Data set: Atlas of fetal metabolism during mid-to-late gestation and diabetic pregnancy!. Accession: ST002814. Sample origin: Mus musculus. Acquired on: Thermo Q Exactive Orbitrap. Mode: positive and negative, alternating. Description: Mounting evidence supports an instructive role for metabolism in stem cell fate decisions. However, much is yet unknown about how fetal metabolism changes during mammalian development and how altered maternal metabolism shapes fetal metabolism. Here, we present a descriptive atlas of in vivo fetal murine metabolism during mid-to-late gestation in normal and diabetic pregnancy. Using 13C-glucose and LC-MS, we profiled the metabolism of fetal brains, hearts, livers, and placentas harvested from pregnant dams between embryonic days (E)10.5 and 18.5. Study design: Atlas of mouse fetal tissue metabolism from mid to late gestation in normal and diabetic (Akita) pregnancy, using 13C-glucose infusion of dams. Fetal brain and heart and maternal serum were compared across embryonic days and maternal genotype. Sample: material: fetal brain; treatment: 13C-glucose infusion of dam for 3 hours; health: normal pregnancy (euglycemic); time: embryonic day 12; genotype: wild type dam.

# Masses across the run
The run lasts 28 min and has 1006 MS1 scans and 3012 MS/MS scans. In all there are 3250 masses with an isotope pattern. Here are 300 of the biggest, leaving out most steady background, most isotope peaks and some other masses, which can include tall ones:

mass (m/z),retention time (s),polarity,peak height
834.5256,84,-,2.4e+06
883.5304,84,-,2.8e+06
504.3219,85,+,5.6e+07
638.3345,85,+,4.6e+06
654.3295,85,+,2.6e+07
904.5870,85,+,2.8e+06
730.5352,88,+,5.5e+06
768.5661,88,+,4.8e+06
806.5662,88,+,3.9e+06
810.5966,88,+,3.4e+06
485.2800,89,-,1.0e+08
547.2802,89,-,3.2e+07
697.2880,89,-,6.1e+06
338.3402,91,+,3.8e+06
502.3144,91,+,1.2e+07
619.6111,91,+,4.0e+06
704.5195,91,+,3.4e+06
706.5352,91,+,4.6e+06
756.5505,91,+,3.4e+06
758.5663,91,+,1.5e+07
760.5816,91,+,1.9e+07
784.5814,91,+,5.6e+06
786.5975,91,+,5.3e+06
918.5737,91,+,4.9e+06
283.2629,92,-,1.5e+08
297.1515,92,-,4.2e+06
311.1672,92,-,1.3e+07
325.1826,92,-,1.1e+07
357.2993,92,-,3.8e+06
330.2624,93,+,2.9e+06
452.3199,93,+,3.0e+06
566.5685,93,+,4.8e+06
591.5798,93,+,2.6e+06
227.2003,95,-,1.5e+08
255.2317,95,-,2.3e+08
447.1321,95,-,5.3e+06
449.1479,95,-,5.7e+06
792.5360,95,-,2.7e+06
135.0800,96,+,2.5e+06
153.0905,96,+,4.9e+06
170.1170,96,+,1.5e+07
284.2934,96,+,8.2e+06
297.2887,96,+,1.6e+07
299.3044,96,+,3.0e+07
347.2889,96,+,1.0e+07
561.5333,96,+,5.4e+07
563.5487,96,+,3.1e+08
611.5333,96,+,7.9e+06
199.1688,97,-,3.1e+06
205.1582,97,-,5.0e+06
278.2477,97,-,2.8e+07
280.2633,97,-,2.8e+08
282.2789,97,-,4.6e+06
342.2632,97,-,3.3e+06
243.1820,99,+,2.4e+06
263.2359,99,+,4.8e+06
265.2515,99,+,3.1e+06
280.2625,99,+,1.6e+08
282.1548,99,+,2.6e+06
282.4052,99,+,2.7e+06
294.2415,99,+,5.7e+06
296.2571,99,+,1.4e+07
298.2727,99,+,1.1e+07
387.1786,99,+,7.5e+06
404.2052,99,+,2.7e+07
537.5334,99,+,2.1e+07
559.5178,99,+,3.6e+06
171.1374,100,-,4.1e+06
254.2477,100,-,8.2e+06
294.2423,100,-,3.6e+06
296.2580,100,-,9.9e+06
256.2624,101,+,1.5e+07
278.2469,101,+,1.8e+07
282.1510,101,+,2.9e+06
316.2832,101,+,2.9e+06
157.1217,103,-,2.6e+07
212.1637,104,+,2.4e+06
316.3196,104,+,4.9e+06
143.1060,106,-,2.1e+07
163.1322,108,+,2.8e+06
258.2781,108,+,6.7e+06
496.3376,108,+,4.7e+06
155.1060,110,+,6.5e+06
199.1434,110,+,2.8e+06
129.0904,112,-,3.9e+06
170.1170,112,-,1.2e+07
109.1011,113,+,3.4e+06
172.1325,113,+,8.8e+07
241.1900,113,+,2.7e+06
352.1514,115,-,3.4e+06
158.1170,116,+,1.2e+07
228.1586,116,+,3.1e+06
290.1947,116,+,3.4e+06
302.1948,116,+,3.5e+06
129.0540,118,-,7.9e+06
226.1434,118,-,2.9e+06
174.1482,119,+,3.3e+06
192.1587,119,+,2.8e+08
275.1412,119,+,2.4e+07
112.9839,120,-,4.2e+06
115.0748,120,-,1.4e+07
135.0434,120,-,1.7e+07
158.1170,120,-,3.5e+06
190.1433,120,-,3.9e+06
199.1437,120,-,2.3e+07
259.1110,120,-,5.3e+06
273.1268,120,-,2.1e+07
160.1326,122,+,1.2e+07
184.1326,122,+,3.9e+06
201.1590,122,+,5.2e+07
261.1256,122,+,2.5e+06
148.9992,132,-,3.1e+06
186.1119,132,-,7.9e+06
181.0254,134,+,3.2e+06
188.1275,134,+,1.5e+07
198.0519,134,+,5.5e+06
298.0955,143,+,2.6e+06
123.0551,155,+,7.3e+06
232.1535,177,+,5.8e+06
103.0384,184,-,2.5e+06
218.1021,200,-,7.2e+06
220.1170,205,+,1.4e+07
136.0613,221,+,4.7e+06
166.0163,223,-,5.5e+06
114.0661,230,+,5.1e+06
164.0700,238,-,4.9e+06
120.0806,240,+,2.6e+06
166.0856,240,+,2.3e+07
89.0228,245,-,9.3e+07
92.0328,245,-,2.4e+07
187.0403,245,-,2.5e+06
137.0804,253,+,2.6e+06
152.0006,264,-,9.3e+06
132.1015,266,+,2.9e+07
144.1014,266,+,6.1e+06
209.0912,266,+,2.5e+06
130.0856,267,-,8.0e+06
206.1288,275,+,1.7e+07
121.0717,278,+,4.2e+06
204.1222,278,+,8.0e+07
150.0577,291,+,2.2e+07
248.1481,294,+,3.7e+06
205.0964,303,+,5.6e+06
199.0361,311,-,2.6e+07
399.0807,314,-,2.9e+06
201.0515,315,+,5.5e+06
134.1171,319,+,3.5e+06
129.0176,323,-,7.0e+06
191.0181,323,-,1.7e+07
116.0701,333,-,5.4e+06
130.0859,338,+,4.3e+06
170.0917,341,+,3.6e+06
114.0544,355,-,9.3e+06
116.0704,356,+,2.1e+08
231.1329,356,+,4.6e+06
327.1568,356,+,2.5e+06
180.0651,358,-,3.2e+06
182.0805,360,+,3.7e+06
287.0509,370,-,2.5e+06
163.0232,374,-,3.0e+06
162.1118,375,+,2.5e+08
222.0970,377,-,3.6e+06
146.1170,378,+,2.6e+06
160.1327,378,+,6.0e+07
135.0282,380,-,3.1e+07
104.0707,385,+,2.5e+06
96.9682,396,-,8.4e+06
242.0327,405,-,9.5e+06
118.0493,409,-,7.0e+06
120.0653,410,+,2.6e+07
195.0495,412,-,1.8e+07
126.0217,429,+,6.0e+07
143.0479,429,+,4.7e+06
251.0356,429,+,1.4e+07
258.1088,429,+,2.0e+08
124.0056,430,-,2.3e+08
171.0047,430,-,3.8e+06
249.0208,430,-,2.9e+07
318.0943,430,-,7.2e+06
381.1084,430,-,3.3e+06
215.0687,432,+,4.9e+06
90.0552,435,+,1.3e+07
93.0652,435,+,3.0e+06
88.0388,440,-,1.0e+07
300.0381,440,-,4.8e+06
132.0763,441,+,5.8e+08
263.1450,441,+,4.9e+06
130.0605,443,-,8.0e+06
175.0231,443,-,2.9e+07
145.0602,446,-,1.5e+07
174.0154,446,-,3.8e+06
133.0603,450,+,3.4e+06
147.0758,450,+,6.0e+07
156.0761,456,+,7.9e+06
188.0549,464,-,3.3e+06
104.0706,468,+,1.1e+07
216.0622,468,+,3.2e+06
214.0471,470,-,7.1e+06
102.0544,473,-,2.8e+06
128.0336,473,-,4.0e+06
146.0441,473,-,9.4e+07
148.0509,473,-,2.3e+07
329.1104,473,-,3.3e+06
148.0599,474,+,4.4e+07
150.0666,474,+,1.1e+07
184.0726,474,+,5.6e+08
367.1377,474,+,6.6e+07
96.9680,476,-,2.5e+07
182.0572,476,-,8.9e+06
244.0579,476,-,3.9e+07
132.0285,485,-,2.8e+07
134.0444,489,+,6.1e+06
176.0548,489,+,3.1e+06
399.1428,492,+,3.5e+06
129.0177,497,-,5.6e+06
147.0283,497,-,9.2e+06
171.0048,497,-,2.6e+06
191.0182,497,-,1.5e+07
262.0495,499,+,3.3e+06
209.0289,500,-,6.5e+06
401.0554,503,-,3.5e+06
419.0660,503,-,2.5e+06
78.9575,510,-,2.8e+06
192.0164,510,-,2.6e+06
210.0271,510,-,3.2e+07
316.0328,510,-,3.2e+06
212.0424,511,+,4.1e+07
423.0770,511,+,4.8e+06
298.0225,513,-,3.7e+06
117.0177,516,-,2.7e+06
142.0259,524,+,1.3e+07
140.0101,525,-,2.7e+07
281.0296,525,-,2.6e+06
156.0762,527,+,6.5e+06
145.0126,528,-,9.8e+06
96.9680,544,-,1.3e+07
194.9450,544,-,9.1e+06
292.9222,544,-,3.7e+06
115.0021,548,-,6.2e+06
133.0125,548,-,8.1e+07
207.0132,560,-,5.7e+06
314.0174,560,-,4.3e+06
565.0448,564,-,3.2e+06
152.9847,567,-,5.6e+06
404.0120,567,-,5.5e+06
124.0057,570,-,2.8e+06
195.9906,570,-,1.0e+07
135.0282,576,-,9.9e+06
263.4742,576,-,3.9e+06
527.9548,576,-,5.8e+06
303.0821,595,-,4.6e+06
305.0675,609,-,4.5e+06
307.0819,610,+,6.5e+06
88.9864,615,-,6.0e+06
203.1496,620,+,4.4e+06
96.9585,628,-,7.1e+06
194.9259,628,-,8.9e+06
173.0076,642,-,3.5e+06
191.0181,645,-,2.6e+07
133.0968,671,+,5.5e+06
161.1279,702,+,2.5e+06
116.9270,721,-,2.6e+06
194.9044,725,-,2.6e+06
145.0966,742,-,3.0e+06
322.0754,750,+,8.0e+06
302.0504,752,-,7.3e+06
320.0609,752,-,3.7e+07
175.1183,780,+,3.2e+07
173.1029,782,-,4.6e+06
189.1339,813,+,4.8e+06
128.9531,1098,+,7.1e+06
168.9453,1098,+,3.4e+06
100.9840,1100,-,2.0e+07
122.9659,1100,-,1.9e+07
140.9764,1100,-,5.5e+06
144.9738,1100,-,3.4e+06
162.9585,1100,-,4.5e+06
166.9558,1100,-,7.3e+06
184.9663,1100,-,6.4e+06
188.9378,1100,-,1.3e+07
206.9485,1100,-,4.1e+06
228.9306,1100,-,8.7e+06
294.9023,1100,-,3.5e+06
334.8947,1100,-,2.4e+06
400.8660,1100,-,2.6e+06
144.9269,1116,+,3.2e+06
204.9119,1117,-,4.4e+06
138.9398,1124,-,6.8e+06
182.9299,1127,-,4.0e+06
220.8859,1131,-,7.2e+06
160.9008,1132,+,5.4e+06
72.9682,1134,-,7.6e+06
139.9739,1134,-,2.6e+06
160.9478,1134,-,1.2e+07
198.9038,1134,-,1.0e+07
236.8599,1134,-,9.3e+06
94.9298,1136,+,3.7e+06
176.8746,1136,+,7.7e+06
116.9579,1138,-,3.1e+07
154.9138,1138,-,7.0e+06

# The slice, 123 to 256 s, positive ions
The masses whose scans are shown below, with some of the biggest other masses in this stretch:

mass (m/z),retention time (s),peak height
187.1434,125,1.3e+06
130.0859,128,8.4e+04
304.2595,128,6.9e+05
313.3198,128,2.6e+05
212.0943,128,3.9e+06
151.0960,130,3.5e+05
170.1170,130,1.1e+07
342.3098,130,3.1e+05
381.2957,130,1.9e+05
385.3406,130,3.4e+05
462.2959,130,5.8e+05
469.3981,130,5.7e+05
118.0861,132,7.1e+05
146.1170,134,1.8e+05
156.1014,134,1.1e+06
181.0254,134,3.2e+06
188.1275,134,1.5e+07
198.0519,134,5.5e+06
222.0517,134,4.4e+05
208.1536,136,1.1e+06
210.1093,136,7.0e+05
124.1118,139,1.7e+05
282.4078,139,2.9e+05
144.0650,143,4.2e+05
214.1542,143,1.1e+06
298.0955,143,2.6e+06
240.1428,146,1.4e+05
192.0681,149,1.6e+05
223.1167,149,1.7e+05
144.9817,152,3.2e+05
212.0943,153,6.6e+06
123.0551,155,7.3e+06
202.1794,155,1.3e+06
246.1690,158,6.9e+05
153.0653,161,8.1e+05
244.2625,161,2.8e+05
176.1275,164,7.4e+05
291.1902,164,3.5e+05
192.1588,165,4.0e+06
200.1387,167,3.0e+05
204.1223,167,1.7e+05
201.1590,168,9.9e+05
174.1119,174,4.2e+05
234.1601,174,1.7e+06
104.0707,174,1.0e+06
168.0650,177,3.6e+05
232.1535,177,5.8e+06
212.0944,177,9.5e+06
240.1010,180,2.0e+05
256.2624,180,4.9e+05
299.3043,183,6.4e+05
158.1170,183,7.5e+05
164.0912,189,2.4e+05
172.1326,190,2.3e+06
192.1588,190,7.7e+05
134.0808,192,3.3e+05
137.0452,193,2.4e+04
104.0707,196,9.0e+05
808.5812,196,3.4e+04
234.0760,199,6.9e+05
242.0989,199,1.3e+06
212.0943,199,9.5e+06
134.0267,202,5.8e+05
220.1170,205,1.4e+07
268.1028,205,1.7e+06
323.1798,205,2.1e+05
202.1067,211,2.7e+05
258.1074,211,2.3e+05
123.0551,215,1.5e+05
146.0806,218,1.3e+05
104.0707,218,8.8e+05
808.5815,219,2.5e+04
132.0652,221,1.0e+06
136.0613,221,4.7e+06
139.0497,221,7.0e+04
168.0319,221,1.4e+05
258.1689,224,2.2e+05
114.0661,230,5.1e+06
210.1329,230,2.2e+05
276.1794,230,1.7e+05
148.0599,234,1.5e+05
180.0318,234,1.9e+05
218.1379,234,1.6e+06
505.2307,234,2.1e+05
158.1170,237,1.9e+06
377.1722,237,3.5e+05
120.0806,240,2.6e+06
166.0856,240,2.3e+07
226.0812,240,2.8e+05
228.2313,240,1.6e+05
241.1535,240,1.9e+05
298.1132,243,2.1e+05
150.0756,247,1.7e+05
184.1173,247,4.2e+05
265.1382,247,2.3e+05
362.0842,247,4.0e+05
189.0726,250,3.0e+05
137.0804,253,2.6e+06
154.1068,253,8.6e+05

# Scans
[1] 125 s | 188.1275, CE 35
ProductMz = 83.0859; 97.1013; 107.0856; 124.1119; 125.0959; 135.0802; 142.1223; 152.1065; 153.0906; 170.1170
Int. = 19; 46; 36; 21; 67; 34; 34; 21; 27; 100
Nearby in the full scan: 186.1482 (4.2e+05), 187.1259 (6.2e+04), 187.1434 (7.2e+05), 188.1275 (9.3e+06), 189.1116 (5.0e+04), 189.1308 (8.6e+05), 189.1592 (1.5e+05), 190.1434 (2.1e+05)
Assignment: Tentatively 9-amino-9-oxononanoic acid, NC(=O)CCCCCCCC(=O)O (C9H17NO3, [M+H]+). Class: Fatty Acyls.
Possible structures for C9H17NO3 [M+H]+ (probability):
- 53% 9-amino-9-oxononanoic acid, NC(=O)CCCCCCCC(=O)O
- 7% 8-amino-7-oxononanoic acid, CC(N)C(=O)CCCCCC(=O)O
- 5% 8-amino-2-methyl-8-oxooctanoic acid, CC(CCCCCC(N)=O)C(=O)O
- 35% other
Annotated peaks:
- 83.0859 C6H11+
- 97.1013 C7H13+ loss of C2H5NO3
- 107.0856 C8H11+
- 124.1119 C8H14N+ loss of CH2O2 + H2O
- 125.0959 C8H13O+ loss of CH5NO2
- 135.0802 C9H11O+ loss of 2 H2O + NH3
- 142.1223 C8H16NO+ loss of CH2O2
- 152.1065 C9H14NO+ loss of 2 H2O
- 153.0906 C9H13O2+ loss of H2O + NH3
- 170.1170 C9H16NO2+ loss of H2O

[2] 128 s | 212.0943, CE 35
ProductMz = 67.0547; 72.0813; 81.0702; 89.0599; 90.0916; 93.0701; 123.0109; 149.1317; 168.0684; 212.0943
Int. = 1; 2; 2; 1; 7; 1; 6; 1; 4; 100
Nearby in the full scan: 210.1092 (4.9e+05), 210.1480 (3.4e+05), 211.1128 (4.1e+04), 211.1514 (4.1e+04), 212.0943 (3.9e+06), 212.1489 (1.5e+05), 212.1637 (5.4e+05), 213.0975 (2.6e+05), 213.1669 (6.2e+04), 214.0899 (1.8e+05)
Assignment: Composition C7H18NO4S+; not identified further. Class: Organic sulfonic acids and derivatives.
Annotated peaks:
- 67.0547 C5H7+
- 72.0813 C4H10N+
- 81.0702 C6H9+
- 89.0599 C4H9O2+
- 90.0916 C4H12NO+
- 93.0701 C7H9+
- 123.0109 C3H7O3S+ loss of C4H11NO
- 168.0684 C5H14NO3S+ loss of C2H4O
- 212.0943 C7H18NO4S+ precursor

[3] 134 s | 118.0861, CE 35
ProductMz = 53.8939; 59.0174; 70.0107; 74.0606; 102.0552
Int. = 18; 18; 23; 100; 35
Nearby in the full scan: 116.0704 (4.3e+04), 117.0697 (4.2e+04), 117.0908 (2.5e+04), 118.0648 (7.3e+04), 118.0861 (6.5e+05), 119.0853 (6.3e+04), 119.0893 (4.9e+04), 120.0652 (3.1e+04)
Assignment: Composition C5H12NO2+; not identified further.
Annotated peaks:
- 74.0606 C3H8NO+ loss of C2H4O
- 102.0552 C4H8NO2+ loss of CH4

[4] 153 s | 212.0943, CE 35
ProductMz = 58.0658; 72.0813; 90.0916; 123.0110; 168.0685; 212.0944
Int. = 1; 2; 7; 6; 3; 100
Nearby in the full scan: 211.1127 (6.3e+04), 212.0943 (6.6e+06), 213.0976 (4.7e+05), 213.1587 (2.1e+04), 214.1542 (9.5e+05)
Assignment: Composition C7H18NO4S+; not identified further. Class: Organic sulfonic acids and derivatives.
Annotated peaks:
- 58.0658 C3H8N+
- 72.0813 C4H10N+
- 90.0916 C4H12NO+
- 123.0110 C3H7O3S+ loss of C4H11NO
- 168.0685 C5H14NO3S+ loss of C2H4O
- 212.0944 C7H18NO4S+ precursor

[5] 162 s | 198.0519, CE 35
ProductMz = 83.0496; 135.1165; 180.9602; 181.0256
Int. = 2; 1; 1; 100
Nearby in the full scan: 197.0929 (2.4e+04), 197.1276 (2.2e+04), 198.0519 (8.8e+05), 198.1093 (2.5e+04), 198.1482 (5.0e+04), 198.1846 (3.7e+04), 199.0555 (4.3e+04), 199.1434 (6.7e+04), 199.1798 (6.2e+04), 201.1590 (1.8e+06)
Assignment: Tentative composition C5H13NO5P+.
Annotated peaks:
- 181.0256 C5H10O5P+ loss of NH3

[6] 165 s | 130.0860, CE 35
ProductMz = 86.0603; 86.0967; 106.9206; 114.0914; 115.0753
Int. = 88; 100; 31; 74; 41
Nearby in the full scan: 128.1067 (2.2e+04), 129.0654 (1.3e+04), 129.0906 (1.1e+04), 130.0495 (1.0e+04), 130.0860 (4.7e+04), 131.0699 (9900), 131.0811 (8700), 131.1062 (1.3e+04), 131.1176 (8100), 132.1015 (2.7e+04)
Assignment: Composition C6H12NO2+; not identified further.
Annotated peaks:
- 86.0603 C4H8NO+ loss of C2H4O
- 86.0967 C5H12N+ loss of CO2

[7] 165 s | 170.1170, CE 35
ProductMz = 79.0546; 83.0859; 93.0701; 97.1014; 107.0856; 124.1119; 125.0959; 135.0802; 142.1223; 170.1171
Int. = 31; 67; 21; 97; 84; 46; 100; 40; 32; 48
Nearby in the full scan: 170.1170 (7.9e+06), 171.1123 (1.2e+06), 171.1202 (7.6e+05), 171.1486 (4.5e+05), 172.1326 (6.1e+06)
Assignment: This mass peaks at the same time as that of scan 1, and the two masses fit one molecule, C9H17NO3, as [M+H]+ there and [M+H-H2O]+ here. The ion is then C9H16NO2+.
Annotated peaks:
- 79.0546 C6H7+ loss of C3H9NO2
- 83.0859 C6H11+ loss of C3H5NO2
- 93.0701 C7H9+ loss of C2H7NO2
- 97.1014 C7H13+ loss of C2H3NO2
- 107.0856 C8H11+ loss of CH5NO2
- 124.1119 C8H14N+ loss of CH2O2
- 125.0959 C8H13O+ loss of CH3NO
- 135.0802 C9H11O+ loss of H2O + NH3
- 142.1223 C8H16NO+ loss of CO
- 170.1171 C9H16NO2+ precursor

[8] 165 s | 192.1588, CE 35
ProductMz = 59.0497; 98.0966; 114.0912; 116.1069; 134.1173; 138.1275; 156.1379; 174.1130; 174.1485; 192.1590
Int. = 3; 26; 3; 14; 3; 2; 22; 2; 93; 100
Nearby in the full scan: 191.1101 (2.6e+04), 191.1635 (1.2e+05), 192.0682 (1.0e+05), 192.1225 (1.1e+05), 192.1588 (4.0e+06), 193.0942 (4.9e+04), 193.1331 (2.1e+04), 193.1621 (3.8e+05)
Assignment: C9H21NO3, seen as [M+H]+. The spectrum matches Triisopropanolamine, N(CC(C)O)(CC(C)O)CC(C)O (MSI level 2).
Annotated peaks:
- 59.0497 C3H7O+
- 98.0966 C6H12N+
- 114.0912 C6H12NO+
- 116.1069 C6H14NO+ loss of C3H8O2
- 138.1275 C9H16N+ loss of 3 H2O
- 156.1379 C9H18NO+ loss of 2 H2O
- 174.1485 C9H20NO2+ loss of H2O
- 192.1590 C9H22NO3+ precursor

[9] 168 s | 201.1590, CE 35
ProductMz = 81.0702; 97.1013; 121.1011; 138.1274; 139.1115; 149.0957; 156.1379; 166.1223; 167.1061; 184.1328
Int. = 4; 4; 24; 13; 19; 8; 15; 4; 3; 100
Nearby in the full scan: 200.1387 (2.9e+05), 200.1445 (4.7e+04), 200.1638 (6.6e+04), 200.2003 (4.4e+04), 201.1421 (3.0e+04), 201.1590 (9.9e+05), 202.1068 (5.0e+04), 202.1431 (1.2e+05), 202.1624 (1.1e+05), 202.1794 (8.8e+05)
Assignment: Tentatively decanediamide, NC(=O)CCCCCCCCC(N)=O (C10H20N2O2, [M+H]+). Class: Fatty Acyls.
Possible structures for C10H20N2O2 [M+H]+ (probability):
- 63% decanediamide, NC(=O)CCCCCCCCC(N)=O
- 3% 2-methylnonanediamide, CC(CCCCCCC(N)=O)C(N)=O
- 34% other
Annotated peaks:
- 97.1013 C7H13+
- 121.1011 C9H13+
- 138.1274 C9H16N+ loss of CH5NO2
- 139.1115 C9H15O+ loss of CH6N2O
- 156.1379 C9H18NO+ loss of CH3NO
- 184.1328 C10H18NO2+ loss of NH3

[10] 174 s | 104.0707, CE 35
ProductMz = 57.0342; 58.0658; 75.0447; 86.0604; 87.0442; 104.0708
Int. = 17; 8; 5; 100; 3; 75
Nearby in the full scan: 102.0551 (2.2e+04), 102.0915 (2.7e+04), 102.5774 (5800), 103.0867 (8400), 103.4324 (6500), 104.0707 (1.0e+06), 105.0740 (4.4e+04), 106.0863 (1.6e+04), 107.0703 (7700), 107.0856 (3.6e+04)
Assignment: [M+H]+ of C4H9NO2; a weak lead is 3-aminoisobutanoic acid, CC(CN)C(=O)O or something close to it.
Possible structures for C4H9NO2 [M+H]+ (probability):
- 40% 3-aminoisobutanoic acid, CC(CN)C(=O)O
- 60% other
Annotated peaks:
- 57.0342 C3H5O+ loss of CH5NO
- 58.0658 C3H8N+ loss of CH2O2
- 75.0447 C3H7O2+ loss of CH3N
- 86.0604 C4H8NO+ loss of H2O
- 104.0708 C4H10NO2+ precursor

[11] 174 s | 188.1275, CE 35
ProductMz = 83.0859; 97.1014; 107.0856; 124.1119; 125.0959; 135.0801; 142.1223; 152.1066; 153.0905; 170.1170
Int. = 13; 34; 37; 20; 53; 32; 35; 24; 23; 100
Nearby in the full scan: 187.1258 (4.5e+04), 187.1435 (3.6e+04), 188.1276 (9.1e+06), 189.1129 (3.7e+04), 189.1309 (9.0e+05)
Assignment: Tentatively 9-amino-9-oxononanoic acid, NC(=O)CCCCCCCC(=O)O (C9H17NO3, [M+H]+). Class: Fatty Acyls.
Possible structures for C9H17NO3 [M+H]+ (probability):
- 53% 9-amino-9-oxononanoic acid, NC(=O)CCCCCCCC(=O)O
- 7% 8-amino-7-oxononanoic acid, CC(N)C(=O)CCCCCC(=O)O
- 5% 8-amino-2-methyl-8-oxooctanoic acid, CC(CCCCCC(N)=O)C(=O)O
- 35% other
Annotated peaks:
- 83.0859 C6H11+
- 97.1014 C7H13+ loss of C2H5NO3
- 107.0856 C8H11+
- 124.1119 C8H14N+ loss of CH2O2 + H2O
- 125.0959 C8H13O+ loss of CH5NO2
- 135.0801 C9H11O+ loss of 2 H2O + NH3
- 142.1223 C8H16NO+ loss of CH2O2
- 152.1066 C9H14NO+ loss of 2 H2O
- 153.0905 C9H13O2+ loss of H2O + NH3
- 170.1170 C9H16NO2+ loss of H2O

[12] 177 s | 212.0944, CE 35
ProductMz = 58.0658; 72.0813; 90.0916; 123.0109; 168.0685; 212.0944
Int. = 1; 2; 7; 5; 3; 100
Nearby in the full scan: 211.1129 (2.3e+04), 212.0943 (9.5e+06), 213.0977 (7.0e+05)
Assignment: Composition C7H18NO4S+; not identified further. Class: Organic sulfonic acids and derivatives.
Annotated peaks:
- 58.0658 C3H8N+
- 72.0813 C4H10N+
- 90.0916 C4H12NO+
- 123.0109 C3H7O3S+ loss of C4H11NO
- 168.0685 C5H14NO3S+ loss of C2H4O
- 212.0944 C7H18NO4S+ precursor

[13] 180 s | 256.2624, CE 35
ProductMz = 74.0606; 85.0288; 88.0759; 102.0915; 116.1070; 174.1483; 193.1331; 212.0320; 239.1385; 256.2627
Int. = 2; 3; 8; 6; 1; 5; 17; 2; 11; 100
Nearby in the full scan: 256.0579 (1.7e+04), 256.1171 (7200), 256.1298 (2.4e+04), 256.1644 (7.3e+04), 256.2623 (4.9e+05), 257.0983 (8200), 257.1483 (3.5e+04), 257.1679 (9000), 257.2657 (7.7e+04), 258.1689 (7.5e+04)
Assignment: [M+H]+ of C16H33NO; probably Palmitamide, CCCCCCCCCCCCCCCC(N)=O or a near isomer.

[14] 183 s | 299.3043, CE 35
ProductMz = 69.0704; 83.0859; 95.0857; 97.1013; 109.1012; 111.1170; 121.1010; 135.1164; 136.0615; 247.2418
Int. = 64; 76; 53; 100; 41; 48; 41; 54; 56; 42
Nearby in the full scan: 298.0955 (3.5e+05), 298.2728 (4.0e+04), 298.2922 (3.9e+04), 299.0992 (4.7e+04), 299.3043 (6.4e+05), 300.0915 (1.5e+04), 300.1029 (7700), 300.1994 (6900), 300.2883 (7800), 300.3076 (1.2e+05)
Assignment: Tentative composition C18H39N2O+.
Possible structures for C18H38N2O [M+H]+ (probability):
- 15% 12-aminooctadecanamide, CCCCCCC(N)CCCCCCCCCCC(N)=O
- 85% other
Annotated peaks:
- 69.0704 C5H9+
- 83.0859 C6H11+
- 95.0857 C7H11+
- 97.1013 C7H13+
- 109.1012 C8H13+
- 111.1170 C8H15+
- 121.1010 C9H13+
- 135.1164 C10H15+

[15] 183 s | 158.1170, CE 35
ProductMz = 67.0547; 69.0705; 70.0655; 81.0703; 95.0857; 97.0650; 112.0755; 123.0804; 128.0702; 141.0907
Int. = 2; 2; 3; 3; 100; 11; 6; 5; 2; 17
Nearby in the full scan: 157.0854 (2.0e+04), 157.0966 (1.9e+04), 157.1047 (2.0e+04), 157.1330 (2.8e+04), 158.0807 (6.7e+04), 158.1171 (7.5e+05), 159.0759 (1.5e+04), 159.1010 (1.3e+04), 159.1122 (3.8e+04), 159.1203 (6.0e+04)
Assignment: Composition C8H16NO2+; not identified further.
Annotated peaks:
- 95.0857 C7H11+ loss of CH5NO2
- 97.0650 C6H9O+ loss of C2H7NO
- 112.0755 C6H10NO+ loss of C2H6O
- 123.0804 C8H11O+ loss of H2O + NH3
- 141.0907 C8H13O2+ loss of NH3

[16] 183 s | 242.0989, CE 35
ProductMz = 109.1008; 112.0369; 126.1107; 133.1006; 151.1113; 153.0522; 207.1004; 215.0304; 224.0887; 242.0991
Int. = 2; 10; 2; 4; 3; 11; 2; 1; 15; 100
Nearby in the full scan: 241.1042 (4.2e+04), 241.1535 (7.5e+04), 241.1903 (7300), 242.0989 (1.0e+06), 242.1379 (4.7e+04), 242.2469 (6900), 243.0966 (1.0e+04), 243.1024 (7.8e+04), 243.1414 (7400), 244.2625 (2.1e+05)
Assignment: Likely pantothenic acid, CC(C)(CO)C(O)C(=O)NCCC(=O)O (C9H17NO5, [M+Na]+).
Possible structures for C9H17NO5 [M+Na]+ (probability):
- 82% pantothenic acid, CC(C)(CO)C(O)C(=O)NCCC(=O)O
- 18% other
Annotated peaks:
- 109.1008 C8H13+
- 112.0369 C3H7NNaO2+
- 153.0522 C6H10NaO3+ loss of C3H7NO2
- 224.0887 C9H15NNaO4+ loss of H2O
- 242.0991 C9H17NNaO5+ precursor

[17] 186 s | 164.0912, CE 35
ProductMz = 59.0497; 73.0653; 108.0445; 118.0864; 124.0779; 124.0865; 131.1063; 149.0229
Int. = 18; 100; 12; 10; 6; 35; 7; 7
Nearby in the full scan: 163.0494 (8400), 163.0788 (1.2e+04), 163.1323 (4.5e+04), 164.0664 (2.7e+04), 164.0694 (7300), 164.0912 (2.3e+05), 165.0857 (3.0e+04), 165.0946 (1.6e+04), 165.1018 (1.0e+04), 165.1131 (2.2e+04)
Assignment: Composition C6H14NO4+; not identified further.
Annotated peaks:
- 59.0497 C3H7O+
- 73.0653 C4H9O+ loss of C2H5NO3
- 118.0864 C5H12NO2+ loss of CH2O2

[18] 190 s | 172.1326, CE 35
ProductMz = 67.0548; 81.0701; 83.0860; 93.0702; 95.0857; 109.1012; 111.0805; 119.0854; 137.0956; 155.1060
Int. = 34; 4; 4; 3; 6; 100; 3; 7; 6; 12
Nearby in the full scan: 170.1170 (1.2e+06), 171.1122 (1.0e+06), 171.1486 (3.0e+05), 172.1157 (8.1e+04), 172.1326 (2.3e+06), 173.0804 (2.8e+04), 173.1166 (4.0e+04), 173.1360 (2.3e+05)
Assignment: Likely formula C9H14O2 ([M+NH4]+, ion C9H18NO2+).
Annotated peaks:
- 67.0548 C5H7+
- 83.0860 C6H11+ loss of C3H7NO2
- 95.0857 C7H11+ loss of C2H7NO2
- 109.1012 C8H13+ loss of CH5NO2
- 119.0854 C9H11+ loss of 2 H2O + NH3
- 137.0956 C9H13O+ loss of H2O + NH3
- 155.1060 C9H15O2+ loss of NH3

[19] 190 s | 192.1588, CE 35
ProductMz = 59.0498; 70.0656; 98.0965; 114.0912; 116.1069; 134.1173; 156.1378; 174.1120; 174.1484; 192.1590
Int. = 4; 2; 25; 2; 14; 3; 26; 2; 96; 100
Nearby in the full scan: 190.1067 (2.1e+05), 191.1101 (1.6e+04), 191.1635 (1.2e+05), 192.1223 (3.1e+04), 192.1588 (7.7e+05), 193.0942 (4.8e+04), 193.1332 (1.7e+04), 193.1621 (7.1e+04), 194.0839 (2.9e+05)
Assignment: [M+H]+, C9H21NO3, CC(O)CN(CC(C)O)CC(C)O, Triisopropanolamine [level 2].
Annotated peaks:
- 59.0498 C3H7O+
- 98.0965 C6H12N+
- 114.0912 C6H12NO+
- 116.1069 C6H14NO+ loss of C3H8O2
- 156.1378 C9H18NO+ loss of 2 H2O
- 174.1484 C9H20NO2+ loss of H2O
- 192.1590 C9H22NO3+ precursor

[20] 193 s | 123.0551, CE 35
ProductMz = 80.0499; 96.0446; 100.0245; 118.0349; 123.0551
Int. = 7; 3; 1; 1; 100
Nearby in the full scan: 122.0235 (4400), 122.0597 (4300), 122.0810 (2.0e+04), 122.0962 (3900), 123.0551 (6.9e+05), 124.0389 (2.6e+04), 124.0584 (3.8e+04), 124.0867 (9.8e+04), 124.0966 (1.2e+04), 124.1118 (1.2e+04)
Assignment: C6H6N2O, seen as [M+H]+; assigned to Nicotinamide, NC(=O)c1cccnc1. Class: Pyridines and derivatives.
Possible structures for C6H6N2O [M+H]+ (probability):
- 90% Nicotinamide, NC(=O)c1cccnc1
- 4% Isonicotinamide, NC(=O)c1ccncc1
- 6% other
Annotated peaks:
- 80.0499 C5H6N+ loss of HNCO
- 96.0446 C5H6NO+ loss of HCN
- 123.0551 C6H7N2O+ precursor

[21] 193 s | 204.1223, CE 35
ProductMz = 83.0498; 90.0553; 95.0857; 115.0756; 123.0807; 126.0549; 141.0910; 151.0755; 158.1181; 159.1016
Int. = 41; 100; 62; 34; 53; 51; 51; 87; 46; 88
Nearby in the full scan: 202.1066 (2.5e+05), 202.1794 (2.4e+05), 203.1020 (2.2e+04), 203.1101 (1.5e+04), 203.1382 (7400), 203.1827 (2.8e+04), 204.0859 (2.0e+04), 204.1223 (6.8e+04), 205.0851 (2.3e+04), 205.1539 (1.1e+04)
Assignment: Composition C9H18NO4+; not identified further. Class: Carboxylic acids and derivatives.
Annotated peaks:
- 83.0498 C5H7O+
- 90.0553 C3H8NO2+
- 95.0857 C7H11+
- 115.0756 C6H11O2+ loss of C3H7NO2
- 123.0807 C8H11O+
- 126.0549 C6H8NO2+
- 141.0910 C8H13O2+ loss of CH5NO2
- 151.0755 C9H11O2+ loss of 2 H2O + NH3
- 158.1181 C8H16NO2+ loss of CH2O2
- 159.1016 C8H15O3+ loss of CH3NO

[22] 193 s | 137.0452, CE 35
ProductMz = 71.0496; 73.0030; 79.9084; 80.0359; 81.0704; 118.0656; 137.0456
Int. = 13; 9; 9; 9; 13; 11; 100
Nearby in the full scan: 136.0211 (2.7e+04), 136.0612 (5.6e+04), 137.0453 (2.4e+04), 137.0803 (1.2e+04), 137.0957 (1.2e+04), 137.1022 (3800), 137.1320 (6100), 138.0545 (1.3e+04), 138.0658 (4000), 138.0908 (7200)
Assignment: Composition C5H5N4O+; not identified further. A better scan would help confirm this. The spectrum may be mixed.

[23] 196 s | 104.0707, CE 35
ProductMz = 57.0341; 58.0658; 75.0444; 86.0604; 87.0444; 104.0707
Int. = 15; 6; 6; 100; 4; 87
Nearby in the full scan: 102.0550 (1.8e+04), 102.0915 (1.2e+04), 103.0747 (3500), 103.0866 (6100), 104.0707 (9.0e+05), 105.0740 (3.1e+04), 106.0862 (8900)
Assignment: [M+H]+ of C4H9NO2; a weak lead is 3-aminoisobutanoic acid, CC(CN)C(=O)O or something close to it.
Possible structures for C4H9NO2 [M+H]+ (probability):
- 40% 3-aminoisobutanoic acid, CC(CN)C(=O)O
- 60% other
Annotated peaks:
- 57.0341 C3H5O+ loss of CH5NO
- 58.0658 C3H8N+ loss of CH2O2
- 75.0444 C3H7O2+ loss of CH3N
- 86.0604 C4H8NO+ loss of H2O
- 87.0444 C4H7O2+ loss of NH3
- 104.0707 C4H10NO2+ precursor

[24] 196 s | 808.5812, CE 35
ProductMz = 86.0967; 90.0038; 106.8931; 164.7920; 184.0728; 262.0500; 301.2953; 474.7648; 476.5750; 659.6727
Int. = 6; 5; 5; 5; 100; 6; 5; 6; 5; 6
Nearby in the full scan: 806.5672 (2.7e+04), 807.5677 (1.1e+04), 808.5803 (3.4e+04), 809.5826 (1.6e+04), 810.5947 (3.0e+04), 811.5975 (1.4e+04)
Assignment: Likely formula C46H82NO8P ([M+H]+, ion C46H83NO8P+). Class: Glycerophospholipids.
Annotated peaks:
- 86.0967 C5H12N+
- 184.0728 C5H15NO4P+

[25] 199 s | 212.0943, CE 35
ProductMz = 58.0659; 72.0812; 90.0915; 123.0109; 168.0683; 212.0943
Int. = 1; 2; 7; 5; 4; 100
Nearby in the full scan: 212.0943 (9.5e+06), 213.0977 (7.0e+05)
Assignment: Composition C7H18NO4S+; not identified further. Class: Organic sulfonic acids and derivatives.
Annotated peaks:
- 58.0659 C3H8N+
- 72.0812 C4H10N+
- 90.0915 C4H12NO+
- 123.0109 C3H7O3S+ loss of C4H11NO
- 168.0683 C5H14NO3S+ loss of C2H4O
- 212.0943 C7H18NO4S+ precursor

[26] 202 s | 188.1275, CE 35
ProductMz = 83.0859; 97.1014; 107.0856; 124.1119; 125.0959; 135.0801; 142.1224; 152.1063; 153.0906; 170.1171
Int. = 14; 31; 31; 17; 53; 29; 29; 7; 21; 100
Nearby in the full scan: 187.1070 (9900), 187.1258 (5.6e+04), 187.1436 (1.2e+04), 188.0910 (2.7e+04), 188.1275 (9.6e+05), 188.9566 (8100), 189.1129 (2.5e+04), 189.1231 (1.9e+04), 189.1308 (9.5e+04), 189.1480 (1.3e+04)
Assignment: Tentatively 9-amino-9-oxononanoic acid, NC(=O)CCCCCCCC(=O)O (C9H17NO3, [M+H]+). Class: Fatty Acyls.
Possible structures for C9H17NO3 [M+H]+ (probability):
- 53% 9-amino-9-oxononanoic acid, NC(=O)CCCCCCCC(=O)O
- 7% 8-amino-7-oxononanoic acid, CC(N)C(=O)CCCCCC(=O)O
- 5% 8-amino-2-methyl-8-oxooctanoic acid, CC(CCCCCC(N)=O)C(=O)O
- 35% other
Annotated peaks:
- 83.0859 C6H11+
- 97.1014 C7H13+ loss of C2H5NO3
- 107.0856 C8H11+
- 124.1119 C8H14N+ loss of CH2O2 + H2O
- 125.0959 C8H13O+ loss of CH5NO2
- 135.0801 C9H11O+ loss of 2 H2O + NH3
- 142.1224 C8H16NO+ loss of CH2O2
- 152.1063 C9H14NO+ loss of 2 H2O
- 153.0906 C9H13O2+ loss of H2O + NH3
- 170.1171 C9H16NO2+ loss of H2O

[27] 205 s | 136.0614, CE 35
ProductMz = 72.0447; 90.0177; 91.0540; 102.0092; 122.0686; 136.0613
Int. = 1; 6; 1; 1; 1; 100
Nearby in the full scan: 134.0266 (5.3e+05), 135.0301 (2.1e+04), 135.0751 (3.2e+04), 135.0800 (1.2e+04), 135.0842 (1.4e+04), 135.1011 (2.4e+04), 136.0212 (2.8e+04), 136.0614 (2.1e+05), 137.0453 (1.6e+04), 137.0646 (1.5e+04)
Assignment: Tentative composition C5H6N5+.

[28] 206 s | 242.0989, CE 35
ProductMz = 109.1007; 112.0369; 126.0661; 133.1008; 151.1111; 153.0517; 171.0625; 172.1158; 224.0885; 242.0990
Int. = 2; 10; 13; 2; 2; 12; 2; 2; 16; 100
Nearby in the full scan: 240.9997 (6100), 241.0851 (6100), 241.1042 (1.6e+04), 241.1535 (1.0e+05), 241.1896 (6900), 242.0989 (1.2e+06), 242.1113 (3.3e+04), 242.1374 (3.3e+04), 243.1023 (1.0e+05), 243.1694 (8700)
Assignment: Tentatively pantothenic acid, CC(C)(CO)C(O)C(=O)NCCC(=O)O (C9H17NO5, [M+Na]+). Class: Organooxygen compounds.
Possible structures for C9H17NO5 [M+Na]+ (probability):
- 67% pantothenic acid, CC(C)(CO)C(O)C(=O)NCCC(=O)O
- 5% CC(C)(CO)C(O)C(=O)OCCC(N)=O
- 4% 3-[(2,4-dihydroxy-4-methylpentanoyl)amino]propanoic acid, CC(C)(O)CC(O)C(=O)NCCC(=O)O
- 24% other
Annotated peaks:
- 109.1007 C8H13+
- 112.0369 C3H7NNaO2+
- 153.0517 C6H10NaO3+ loss of C3H7NO2
- 171.0625 C6H12NaO4+ loss of C3H5NO
- 224.0885 C9H15NNaO4+ loss of H2O
- 242.0990 C9H17NNaO5+ precursor

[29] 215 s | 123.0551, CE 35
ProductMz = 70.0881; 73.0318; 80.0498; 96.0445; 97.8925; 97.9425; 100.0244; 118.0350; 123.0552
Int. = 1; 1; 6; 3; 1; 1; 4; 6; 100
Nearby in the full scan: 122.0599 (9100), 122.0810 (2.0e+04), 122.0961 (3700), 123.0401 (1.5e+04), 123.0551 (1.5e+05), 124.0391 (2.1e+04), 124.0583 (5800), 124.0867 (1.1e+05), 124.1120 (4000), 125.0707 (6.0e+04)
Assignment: [M+H]+ of C6H6N2O; a weak lead is Nicotinamide, NC(=O)c1cccnc1 or something close to it.

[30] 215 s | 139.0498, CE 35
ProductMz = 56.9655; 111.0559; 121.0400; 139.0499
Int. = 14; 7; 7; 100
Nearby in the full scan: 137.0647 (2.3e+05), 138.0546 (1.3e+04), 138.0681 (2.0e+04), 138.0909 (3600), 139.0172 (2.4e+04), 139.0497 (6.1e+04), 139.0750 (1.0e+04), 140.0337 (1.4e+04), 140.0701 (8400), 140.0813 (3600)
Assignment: Likely formula C6H6N2O2 ([M+H]+, ion C6H7N2O2+).
Possible structures for C6H6N2O2 [M+H]+ (probability):
- 6% N-(2-oxo-1H-pyridin-4-yl)formamide, O=CNc1cc[nH]c(=O)c1
- 4% 2-aminonicotinic acid, Nc1ncccc1C(=O)O
- 4% N-(2-iminopyran-3-yl)formamide, N=c1occcc1NC=O
- 3% 1,4-dihydropyrrolo[3,2-b]pyrrole-3,6-diol, Oc1c[nH]c2c(O)c[nH]c12
- 83% other
Annotated peaks:
- 111.0559 C5H7N2O+ loss of CO
- 121.0400 C6H5N2O+ loss of H2O
- 139.0499 C6H7N2O2+ precursor

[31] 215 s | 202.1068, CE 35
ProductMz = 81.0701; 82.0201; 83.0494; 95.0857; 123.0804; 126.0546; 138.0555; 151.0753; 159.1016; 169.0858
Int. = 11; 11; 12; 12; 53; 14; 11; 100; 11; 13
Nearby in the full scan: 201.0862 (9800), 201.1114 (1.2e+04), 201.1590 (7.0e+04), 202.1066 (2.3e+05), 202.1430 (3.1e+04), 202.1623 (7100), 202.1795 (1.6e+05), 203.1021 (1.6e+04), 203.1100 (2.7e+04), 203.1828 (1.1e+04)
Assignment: Tentative composition C9H16NO4+.
Annotated peaks:
- 81.0701 C6H9+
- 83.0494 C5H7O+
- 95.0857 C7H11+
- 123.0804 C8H11O+ loss of CH5NO3
- 126.0546 C6H8NO2+ loss of C3H8O2
- 138.0555 C7H8NO2+
- 159.1016 C8H15O3+ loss of HNCO

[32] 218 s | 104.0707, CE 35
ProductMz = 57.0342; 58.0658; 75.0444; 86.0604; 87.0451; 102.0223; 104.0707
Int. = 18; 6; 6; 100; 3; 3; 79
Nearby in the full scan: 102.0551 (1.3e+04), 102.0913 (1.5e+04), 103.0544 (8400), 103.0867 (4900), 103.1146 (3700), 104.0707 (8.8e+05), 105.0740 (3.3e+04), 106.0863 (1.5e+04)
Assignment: [M+H]+ of C4H9NO2; a weak lead is 3-aminoisobutanoic acid, CC(CN)C(=O)O or something close to it.
Possible structures for C4H9NO2 [M+H]+ (probability):
- 40% 3-aminoisobutanoic acid, CC(CN)C(=O)O
- 60% other
Annotated peaks:
- 57.0342 C3H5O+ loss of CH5NO
- 58.0658 C3H8N+ loss of CH2O2
- 75.0444 C3H7O2+ loss of CH3N
- 86.0604 C4H8NO+ loss of H2O
- 104.0707 C4H10NO2+ precursor

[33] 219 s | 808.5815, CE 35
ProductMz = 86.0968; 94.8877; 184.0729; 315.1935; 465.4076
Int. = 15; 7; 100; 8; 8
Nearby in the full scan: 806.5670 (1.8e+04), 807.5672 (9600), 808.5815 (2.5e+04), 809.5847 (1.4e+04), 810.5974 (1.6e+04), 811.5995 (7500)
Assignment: Likely formula C46H82NO8P ([M+H]+, ion C46H83NO8P+). Class: Glycerophospholipids.
Annotated peaks:
- 86.0968 C5H12N+
- 184.0729 C5H15NO4P+
- 315.1935 C13H32O6P+

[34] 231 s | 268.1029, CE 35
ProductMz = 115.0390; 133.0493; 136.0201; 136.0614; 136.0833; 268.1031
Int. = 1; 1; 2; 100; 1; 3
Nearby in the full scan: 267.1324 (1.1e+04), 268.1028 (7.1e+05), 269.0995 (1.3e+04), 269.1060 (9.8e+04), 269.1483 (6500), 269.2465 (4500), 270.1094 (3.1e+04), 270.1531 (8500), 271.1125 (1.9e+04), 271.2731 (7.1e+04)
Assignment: C10H13N5O4, seen as [M+H]+; assigned to Adenosine, Nc1ncnc2c1ncn2C1OC(CO)C(O)C1O. Class: Purine nucleosides.
Possible structures for C10H13N5O4 [M+H]+ (probability):
- 90% Adenosine, Nc1ncnc2c1ncn2C1OC(CO)C(O)C1O
- 10% other
Annotated peaks:
- 136.0614 C5H6N5+ protonated adenine
- 268.1031 C10H14N5O4+ precursor

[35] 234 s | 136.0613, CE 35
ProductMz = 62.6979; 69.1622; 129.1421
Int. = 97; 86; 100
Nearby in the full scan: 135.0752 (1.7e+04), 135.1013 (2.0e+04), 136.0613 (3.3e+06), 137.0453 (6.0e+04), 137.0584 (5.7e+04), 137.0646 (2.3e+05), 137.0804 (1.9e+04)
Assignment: Tentative composition C5H6N5+. A better scan would help confirm this. Some main peaks are unassigned, so the spectrum may be mixed.

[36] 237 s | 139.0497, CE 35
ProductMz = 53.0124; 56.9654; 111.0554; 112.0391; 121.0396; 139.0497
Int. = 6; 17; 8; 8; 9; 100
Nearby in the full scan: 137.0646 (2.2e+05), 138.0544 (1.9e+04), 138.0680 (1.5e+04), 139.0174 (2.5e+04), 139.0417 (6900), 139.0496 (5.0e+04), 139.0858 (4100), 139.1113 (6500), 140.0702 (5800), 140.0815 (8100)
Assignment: Likely formula C6H6N2O2 ([M+H]+, ion C6H7N2O2+).
Possible structures for C6H6N2O2 [M+H]+ (probability):
- 25% 2-aminonicotinic acid, Nc1ncccc1C(=O)O
- 5% 5H-1,3-diazepine-6-carboxylic acid, O=C(O)C1=CN=CN=CC1
- 70% other
Annotated peaks:
- 53.0124 C2HN2+ loss of C4H6O2
- 111.0554 C5H7N2O+ loss of CO
- 112.0391 C5H6NO2+ loss of HCN
- 121.0396 C6H5N2O+ loss of H2O
- 139.0497 C6H7N2O2+ precursor

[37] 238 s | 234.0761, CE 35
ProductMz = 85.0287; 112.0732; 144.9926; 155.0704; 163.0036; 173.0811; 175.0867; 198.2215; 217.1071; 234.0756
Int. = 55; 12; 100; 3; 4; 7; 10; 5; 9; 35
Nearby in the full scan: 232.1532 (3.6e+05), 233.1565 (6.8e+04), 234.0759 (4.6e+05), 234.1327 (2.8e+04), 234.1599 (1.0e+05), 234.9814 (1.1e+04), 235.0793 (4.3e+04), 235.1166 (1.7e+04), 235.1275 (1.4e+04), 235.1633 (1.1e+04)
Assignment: Tentatively C[N+](C)(CCO)CCCS(=O)(=O)[O-] (C7H17NO4S, [M+Na]+). Class: Organic sulfonic acids and derivatives.
Possible structures for C7H17NO4S [M+Na]+ (probability):
- 57% C[N+](C)(CCO)CCCS(=O)(=O)[O-]
- 43% other
Annotated peaks:
- 85.0287 C4H5O2+
- 112.0732 C4H11NNaO+
- 144.9926 C3H6NaO3S+ loss of C4H11NO
- 163.0036 C3H8NaO4S+ loss of C4H9N
- 234.0756 C7H17NNaO4S+ precursor

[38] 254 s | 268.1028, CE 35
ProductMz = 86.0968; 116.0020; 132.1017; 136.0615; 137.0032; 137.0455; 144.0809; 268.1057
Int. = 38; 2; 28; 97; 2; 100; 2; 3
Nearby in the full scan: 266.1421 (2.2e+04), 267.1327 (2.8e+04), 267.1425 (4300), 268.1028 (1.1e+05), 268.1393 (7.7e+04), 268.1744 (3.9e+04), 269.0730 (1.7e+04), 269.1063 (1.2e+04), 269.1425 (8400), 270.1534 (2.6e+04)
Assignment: Likely Adenosine, Nc1ncnc2c1ncn2C1OC(CO)C(O)C1O (C10H13N5O4, [M+H]+). Class: Purine nucleosides. The spectrum may be mixed.
Possible structures for C10H13N5O4 [M+H]+ (probability):
- 77% Adenosine, Nc1ncnc2c1ncn2C1OC(CO)C(O)C1O
- 23% other
Annotated peaks:
- 136.0615 C5H6N5+ protonated adenine
- 137.0455 C5H5N4O+
- 268.1057 C10H14N5O4+ precursor

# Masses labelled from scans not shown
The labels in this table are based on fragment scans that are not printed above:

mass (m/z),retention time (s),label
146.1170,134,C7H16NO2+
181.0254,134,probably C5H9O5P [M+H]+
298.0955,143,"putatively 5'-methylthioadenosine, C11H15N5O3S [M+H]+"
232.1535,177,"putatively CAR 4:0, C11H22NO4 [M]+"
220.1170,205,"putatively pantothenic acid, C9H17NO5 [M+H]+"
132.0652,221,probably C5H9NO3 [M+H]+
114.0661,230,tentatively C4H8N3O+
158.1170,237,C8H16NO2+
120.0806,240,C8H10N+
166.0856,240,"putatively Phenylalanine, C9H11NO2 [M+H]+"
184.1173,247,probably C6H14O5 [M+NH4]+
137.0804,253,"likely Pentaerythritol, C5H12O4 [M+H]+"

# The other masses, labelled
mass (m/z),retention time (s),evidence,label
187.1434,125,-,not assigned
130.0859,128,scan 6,C6H12NO2+
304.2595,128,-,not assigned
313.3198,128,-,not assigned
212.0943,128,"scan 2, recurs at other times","C7H18NO4S+ (perhaps background, or a peak's tail)"
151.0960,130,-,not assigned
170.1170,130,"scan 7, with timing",probably [M+H-H2O]+ of the molecule that gives 188.1275 (tentatively 9-amino-9-oxononanoic acid)
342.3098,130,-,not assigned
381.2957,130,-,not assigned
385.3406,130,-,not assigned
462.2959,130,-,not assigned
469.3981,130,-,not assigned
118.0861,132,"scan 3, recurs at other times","C5H12NO2+ (perhaps background, or a peak's tail)"
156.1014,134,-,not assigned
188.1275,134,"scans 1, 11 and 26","tentatively 9-amino-9-oxononanoic acid, C9H17NO3 [M+H]+"
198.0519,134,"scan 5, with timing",probably [M+NH4]+ of the molecule that gives 181.0254 (C5H9O5P)
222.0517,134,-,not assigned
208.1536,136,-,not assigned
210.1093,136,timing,probably [M+Na]+ of the molecule that gives 188.1275 (tentatively 9-amino-9-oxononanoic acid)
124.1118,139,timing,probably an in-source fragment of the molecule that gives 188.1275 (tentatively 9-amino-9-oxononanoic acid)
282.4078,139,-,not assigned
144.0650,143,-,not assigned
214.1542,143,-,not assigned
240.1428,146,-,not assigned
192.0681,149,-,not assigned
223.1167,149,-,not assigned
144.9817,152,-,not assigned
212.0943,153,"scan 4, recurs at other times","C7H18NO4S+ (perhaps background, or a peak's tail)"
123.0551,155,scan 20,"Nicotinamide, C6H6N2O [M+H]+"
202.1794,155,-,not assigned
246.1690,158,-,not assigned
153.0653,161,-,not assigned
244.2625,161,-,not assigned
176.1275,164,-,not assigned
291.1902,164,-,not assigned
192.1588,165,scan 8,"putatively Triisopropanolamine, C9H21NO3 [M+H]+, usually a lab contaminant"
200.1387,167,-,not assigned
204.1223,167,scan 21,C9H18NO4+
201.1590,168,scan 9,"tentatively decanediamide, C10H20N2O2 [M+H]+"
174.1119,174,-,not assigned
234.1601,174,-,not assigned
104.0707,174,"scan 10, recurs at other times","tentatively 3-aminoisobutanoic acid or an isomer, C4H9NO2 [M+H]+ (perhaps background, or a peak's tail)"
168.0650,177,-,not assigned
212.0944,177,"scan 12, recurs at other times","C7H18NO4S+ (perhaps background, or a peak's tail)"
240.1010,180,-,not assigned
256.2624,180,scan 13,"likely Palmitamide or an isomer, C16H33NO [M+H]+, usually a lab contaminant"
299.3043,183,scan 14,tentatively C18H39N2O+
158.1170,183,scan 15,C8H16NO2+
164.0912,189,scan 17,C6H14NO4+
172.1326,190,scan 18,probably C9H14O2 [M+NH4]+
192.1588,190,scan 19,"putatively Triisopropanolamine, C9H21NO3 [M+H]+, usually a lab contaminant"
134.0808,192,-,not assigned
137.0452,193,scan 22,probably C5H5N4O+ (the spectrum may be mixed)
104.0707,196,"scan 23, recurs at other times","tentatively 3-aminoisobutanoic acid or an isomer, C4H9NO2 [M+H]+ (perhaps background, or a peak's tail)"
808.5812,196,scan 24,probably C46H82NO8P [M+H]+
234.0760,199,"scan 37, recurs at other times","tentatively C[N+](C)(CCO)CCCS(=O)(=O)[O-], C7H17NO4S [M+Na]+, usually a lab contaminant (perhaps background, or a peak's tail)"
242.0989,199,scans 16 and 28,"likely pantothenic acid, C9H17NO5 [M+Na]+"
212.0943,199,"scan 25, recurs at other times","C7H18NO4S+ (perhaps background, or a peak's tail)"
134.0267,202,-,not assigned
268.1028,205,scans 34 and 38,"Adenosine, C10H13N5O4 [M+H]+"
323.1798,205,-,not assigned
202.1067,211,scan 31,tentatively C9H16NO4+
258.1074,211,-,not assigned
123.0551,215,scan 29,"tentatively Nicotinamide or an isomer, C6H6N2O [M+H]+"
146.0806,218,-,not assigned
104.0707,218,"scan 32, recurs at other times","tentatively 3-aminoisobutanoic acid or an isomer, C4H9NO2 [M+H]+ (perhaps background, or a peak's tail)"
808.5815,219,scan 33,probably C46H82NO8P [M+H]+
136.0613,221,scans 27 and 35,tentatively C5H6N5+
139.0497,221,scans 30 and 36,probably C6H6N2O2 [M+H]+
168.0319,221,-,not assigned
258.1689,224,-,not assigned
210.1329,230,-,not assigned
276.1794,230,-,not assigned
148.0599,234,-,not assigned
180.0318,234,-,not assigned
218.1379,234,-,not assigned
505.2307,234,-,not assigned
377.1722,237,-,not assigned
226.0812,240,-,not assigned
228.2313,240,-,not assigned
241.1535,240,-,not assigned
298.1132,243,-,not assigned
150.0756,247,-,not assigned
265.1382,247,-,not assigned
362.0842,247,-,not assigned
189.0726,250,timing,probably [M+Na]+ of the molecule that gives 184.1173 (C6H14O5)
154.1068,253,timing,probably [M+NH4]+ of the molecule that gives 137.0804 (likely Pentaerythritol)

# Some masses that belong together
- At 134 s, 4 masses probably come from one molecule, tentatively 9-amino-9-oxononanoic acid (C9H17NO3): 188.1275 [M+H]+, 210.1093 [M+Na]+, 170.1170 [M+H-H2O]+ and 124.1118 fragment.
- At 134 s, 2 masses probably come from one molecule, C5H9O5P: 181.0254 [M+H]+ and 198.0519 [M+NH4]+.
- At 247 s, 2 masses probably come from one molecule, C6H14O5: 184.1173 [M+NH4]+ and 189.0726 [M+Na]+.
- At 253 s, 2 masses probably come from one molecule, likely Pentaerythritol (C5H12O4): 137.0804 [M+H]+ and 154.1068 [M+NH4]+.